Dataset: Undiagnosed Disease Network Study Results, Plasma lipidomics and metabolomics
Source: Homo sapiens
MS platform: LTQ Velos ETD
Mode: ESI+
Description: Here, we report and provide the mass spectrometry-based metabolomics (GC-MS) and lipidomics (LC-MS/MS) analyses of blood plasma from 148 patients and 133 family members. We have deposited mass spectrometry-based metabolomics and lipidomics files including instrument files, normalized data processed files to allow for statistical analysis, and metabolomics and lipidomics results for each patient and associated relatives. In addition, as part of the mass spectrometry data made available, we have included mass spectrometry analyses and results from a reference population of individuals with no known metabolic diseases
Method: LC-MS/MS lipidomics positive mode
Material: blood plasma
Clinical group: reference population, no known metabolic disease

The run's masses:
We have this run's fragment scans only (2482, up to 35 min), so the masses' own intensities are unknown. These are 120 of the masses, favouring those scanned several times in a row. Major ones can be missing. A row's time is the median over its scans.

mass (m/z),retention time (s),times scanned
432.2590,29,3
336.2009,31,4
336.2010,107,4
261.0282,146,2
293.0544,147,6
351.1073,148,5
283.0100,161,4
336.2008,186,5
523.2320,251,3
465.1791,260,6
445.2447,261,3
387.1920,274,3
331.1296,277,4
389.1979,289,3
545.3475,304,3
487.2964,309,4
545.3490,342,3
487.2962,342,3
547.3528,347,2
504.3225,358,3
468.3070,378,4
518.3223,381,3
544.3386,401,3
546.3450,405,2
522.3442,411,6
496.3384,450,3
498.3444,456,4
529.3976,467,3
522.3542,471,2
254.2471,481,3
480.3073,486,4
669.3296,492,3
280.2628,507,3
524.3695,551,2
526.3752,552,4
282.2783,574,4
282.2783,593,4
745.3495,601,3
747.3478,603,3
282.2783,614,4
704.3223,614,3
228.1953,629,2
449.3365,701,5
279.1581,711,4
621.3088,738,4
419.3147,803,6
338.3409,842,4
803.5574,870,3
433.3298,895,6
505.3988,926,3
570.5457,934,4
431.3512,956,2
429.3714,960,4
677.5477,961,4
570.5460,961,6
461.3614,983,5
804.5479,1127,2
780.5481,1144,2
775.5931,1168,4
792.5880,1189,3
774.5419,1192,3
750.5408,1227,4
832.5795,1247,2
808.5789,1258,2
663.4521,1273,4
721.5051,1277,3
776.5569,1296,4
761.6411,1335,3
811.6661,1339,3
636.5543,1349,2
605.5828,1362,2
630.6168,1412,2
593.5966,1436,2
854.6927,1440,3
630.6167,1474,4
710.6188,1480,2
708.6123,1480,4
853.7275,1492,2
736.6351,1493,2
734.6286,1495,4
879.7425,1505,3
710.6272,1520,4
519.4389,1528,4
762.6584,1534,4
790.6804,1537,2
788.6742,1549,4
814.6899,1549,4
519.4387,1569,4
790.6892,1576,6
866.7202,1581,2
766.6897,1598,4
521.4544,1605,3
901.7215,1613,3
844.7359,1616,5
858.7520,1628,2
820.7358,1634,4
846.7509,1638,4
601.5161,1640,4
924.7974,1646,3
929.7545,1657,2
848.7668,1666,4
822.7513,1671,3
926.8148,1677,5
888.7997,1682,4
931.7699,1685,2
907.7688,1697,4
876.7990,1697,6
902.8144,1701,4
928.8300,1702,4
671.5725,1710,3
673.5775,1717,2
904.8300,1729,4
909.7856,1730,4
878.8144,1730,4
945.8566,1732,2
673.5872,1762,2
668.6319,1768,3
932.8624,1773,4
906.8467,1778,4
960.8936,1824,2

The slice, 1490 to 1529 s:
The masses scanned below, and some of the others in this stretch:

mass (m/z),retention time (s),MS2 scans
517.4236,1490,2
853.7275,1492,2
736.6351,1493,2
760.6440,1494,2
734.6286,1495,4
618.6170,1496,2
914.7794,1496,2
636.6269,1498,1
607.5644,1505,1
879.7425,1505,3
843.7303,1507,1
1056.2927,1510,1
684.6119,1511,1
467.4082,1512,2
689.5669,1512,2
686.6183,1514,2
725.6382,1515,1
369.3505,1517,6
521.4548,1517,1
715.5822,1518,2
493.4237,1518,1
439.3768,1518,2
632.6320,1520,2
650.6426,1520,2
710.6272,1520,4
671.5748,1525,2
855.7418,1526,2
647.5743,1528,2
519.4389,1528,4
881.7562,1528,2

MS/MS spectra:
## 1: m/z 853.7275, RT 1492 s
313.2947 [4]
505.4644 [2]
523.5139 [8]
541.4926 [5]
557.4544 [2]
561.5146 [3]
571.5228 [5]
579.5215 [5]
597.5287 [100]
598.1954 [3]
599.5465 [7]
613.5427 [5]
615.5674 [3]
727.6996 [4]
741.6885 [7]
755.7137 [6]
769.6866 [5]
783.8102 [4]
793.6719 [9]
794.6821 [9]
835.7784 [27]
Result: The ion is C55H97O6+. A better scan would help confirm this.

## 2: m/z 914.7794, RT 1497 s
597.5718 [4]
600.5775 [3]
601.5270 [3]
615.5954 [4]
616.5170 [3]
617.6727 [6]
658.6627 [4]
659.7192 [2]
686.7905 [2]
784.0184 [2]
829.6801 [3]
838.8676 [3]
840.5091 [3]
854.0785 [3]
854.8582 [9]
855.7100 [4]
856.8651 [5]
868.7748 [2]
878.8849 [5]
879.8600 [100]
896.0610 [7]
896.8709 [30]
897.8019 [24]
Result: Ion formula probably C57H104NO7+. Another ion of the same compound would help confirm this.

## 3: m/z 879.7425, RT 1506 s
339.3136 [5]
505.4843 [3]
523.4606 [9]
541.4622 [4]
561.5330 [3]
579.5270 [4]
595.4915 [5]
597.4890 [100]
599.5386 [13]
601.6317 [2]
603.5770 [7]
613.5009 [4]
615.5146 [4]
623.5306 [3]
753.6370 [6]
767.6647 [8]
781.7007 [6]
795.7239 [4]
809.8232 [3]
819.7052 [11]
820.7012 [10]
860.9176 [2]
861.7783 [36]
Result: Ion C57H99O6+, likely [M+H]+ of C57H98O6; structure open. Estimated probability 0.76.
Fragment ions: 595.4915 C36H67O6+ | 597.4890 C39H65O4+ | 599.5386 C40H71O3+ | 753.6370 C49H85O5+

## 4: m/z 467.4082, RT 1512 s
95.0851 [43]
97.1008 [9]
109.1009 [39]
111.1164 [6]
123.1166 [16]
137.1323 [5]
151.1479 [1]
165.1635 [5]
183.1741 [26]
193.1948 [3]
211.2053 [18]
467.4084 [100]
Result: Ion formula probably C29H55O4+. Estimated probability 0.66. Class: Glycerolipids.
Fragment ions: 95.0851 C7H11+ | 97.1008 C7H13+ | 109.1009 C8H13+ | 111.1164 C8H15+ | 123.1166 C9H15+ | 137.1323 C10H17+ | 165.1635 C12H21+ | 183.1741 C12H23O+ | 193.1948 C14H25+ | 211.2053 C14H27O+ | 467.4084 C29H55O4+ (precursor)

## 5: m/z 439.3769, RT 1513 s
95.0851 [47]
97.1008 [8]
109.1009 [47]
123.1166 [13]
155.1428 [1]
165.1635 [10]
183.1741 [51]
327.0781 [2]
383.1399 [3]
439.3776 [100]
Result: Ion formula probably C27H51O4+. Estimated probability 0.80.
Fragment ions: 95.0851 C7H11+ | 97.1008 C7H13+ | 109.1009 C8H13+ | 123.1166 C9H15+ | 165.1635 C12H21+ | 183.1741 C12H23O+ | 439.3776 C27H51O4+ (precursor)

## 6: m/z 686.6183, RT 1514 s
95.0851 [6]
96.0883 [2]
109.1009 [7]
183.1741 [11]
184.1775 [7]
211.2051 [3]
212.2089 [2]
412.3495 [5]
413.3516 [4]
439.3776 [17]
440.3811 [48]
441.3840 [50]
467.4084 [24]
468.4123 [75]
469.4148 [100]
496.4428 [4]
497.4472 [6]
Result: Ion formula probably C41H82NO6+. The selected precursor is its M+2 isotope peak.

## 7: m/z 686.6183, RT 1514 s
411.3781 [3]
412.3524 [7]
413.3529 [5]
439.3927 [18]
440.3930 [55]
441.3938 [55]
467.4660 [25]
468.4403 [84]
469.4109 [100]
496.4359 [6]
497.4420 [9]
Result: Ion formula probably C41H82NO6+. The selected precursor is its M+2 isotope peak. Estimated probability 0.72.

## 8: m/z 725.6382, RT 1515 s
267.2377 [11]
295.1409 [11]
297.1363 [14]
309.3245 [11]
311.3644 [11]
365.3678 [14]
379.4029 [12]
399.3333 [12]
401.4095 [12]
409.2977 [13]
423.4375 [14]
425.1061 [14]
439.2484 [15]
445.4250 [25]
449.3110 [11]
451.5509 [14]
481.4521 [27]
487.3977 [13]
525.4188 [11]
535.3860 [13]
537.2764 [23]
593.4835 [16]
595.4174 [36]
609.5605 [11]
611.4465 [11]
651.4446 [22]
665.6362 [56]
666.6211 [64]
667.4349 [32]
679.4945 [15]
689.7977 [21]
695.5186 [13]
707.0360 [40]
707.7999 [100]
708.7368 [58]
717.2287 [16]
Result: Ion formula probably C43H85N2O6+. Another ion of the same compound would help confirm this.

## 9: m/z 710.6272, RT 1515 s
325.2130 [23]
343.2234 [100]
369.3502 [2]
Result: The ion is C43H84NO6+. A better scan would help confirm this.

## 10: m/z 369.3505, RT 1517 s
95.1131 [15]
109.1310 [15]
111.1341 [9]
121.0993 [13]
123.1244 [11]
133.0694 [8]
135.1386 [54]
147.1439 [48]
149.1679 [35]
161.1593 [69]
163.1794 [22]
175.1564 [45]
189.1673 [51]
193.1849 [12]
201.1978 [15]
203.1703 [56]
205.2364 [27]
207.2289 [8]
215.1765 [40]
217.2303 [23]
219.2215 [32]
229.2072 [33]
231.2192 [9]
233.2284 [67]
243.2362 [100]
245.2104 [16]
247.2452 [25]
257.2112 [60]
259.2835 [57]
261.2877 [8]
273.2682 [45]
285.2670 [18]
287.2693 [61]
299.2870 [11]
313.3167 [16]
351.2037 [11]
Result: The ion is C27H45+. A better scan would help confirm this. Much of the strong signal is not assigned to this ion.

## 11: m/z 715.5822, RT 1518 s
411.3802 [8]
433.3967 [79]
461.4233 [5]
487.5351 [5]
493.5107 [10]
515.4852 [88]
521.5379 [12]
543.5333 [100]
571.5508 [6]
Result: The ion is C43H80NaO6+. A better scan would help confirm this.

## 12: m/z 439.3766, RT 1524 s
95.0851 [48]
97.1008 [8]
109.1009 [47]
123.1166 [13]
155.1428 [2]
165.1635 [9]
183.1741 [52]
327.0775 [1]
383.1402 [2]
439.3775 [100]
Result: Ion formula probably C27H51O4+. Estimated probability 0.80.
Fragment ions: 95.0851 C7H11+ | 97.1008 C7H13+ | 109.1009 C8H13+ | 123.1166 C9H15+ | 165.1635 C12H21+ | 183.1741 C12H23O+ | 439.3775 C27H51O4+ (precursor)

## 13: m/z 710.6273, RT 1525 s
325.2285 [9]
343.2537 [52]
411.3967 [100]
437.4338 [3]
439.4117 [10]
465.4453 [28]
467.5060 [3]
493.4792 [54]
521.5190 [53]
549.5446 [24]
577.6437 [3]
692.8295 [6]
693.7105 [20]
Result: The ion is C43H84NO6+. A better scan would help confirm this.

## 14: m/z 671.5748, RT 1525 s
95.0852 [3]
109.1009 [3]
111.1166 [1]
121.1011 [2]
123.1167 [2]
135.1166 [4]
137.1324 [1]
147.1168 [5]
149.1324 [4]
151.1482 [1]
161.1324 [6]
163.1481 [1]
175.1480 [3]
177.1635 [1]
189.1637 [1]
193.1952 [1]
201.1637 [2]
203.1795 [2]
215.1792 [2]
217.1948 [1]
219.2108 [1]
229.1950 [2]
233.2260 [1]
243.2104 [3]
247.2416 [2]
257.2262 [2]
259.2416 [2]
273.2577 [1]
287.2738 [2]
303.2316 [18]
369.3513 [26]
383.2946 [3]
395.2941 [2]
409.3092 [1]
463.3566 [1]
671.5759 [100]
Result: A weak lead: CE 20:5, C47H74O2, [M+H]+. Estimated probability 0.56.
Fragment ions: 95.0852 C7H11+ | 109.1009 C8H13+ | 111.1166 C8H15+ | 121.1011 C9H13+ | 123.1167 C9H15+ | 135.1166 C10H15+ | 137.1324 C10H17+ | 147.1168 C11H15+ | 149.1324 C11H17+ | 151.1482 C11H19+ | 161.1324 C12H17+ | 163.1481 C12H19+ | 175.1480 C13H19+ | 177.1635 C13H21+ | 189.1637 C14H21+ | 193.1952 C14H25+ | 201.1637 C15H21+ | 203.1795 C15H23+ | 215.1792 C16H23+ | 217.1948 C16H25+ | 219.2108 C16H27+ | 229.1950 C17H25+ | 233.2260 C17H29+ | 243.2104 C18H27+ | 247.2416 C18H31+ | 257.2262 C19H29+ | 259.2416 C19H31+ | 273.2577 C20H33+ | 287.2738 C21H35+ | 303.2316 C20H31O2+ | 369.3513 C27H45+ | 383.2946 C26H39O2+ | 395.2941 C27H39O2+ | 409.3092 C28H41O2+ | 463.3566 C32H47O2+ | 671.5759 C47H75O2+ (precursor)

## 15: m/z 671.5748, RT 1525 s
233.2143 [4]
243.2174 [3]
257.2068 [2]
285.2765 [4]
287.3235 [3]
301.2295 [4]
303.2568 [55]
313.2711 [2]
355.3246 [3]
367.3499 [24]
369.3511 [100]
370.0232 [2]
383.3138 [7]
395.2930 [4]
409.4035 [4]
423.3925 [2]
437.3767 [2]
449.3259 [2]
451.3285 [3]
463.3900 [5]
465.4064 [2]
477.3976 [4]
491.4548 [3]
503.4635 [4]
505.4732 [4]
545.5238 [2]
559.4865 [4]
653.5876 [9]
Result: A weak lead: CE 20:5, C47H74O2, [M+H]+. Estimated probability 0.53.
Fragment ions: 369.3511 C27H45+ | 395.2930 C27H39O2+ | 559.4865 C40H63O+

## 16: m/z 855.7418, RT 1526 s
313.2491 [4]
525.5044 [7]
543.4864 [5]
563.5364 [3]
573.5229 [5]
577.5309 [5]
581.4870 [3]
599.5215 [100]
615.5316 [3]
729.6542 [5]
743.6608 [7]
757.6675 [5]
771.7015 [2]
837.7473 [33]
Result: Ion formula probably C55H99O6+.
Fragment ions: 573.5229 C38H69O3+ | 577.5309 C41H69O+ | 599.5215 C36H71O6+ | 757.6675 C49H89O5+ loss of C6H10O

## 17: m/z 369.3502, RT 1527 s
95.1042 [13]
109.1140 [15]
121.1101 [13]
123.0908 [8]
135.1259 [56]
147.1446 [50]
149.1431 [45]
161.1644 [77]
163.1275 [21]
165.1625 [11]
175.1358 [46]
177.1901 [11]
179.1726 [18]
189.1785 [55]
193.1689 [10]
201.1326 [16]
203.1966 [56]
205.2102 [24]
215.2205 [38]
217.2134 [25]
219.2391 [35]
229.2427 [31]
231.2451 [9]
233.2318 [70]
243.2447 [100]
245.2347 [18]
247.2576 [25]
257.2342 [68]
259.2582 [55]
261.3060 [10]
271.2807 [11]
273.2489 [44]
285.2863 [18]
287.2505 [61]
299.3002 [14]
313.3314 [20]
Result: The ion is C27H45+. A better scan would help confirm this. Much of the strong signal is not assigned to this ion.

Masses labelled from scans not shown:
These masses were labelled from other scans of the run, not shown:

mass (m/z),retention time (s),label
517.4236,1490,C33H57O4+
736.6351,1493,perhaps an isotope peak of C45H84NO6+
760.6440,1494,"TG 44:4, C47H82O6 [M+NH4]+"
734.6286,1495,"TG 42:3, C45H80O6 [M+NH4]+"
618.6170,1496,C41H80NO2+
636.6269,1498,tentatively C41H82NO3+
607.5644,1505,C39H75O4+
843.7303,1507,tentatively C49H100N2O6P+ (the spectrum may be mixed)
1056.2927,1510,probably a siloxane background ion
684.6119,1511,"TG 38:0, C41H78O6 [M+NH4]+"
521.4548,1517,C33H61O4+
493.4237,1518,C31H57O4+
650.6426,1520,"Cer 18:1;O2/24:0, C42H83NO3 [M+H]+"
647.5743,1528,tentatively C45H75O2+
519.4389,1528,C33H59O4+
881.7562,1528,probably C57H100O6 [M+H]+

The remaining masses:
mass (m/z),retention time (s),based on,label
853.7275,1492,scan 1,probably C55H97O6+
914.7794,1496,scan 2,tentatively C57H104NO7+
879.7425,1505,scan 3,probably C57H98O6 [M+H]+
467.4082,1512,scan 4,tentatively C29H55O4+
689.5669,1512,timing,probably [M+Na]+ of the molecule that gives 684.6119 (TG 38:0)
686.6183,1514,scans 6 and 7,perhaps an isotope peak of C41H82NO6+
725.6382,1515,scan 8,tentatively C43H85N2O6+
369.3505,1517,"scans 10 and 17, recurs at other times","probably C27H45+ (the spectrum may be mixed) (perhaps background, or a peak's tail)"
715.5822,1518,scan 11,probably C43H80NaO6+
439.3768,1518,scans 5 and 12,tentatively C27H51O4+
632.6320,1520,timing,probably [M+H-H2O]+ of the molecule that gives 650.6426 (Cer 18:1;O2/24:0)
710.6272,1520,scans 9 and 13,probably C43H84NO6+
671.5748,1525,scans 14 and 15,"tentatively CE 20:5, C47H74O2 [M+H]+"
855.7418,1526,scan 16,tentatively C55H99O6+

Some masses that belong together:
- At 1511 s, 2 masses probably come from one molecule, TG 38:0 (C41H78O6): 684.6119 [M+NH4]+ and 689.5669 [M+Na]+.
- At 1520 s, 2 masses probably come from one molecule, Cer 18:1;O2/24:0 (C42H83NO3): 650.6426 [M+H]+ and 632.6320 [M+H-H2O]+.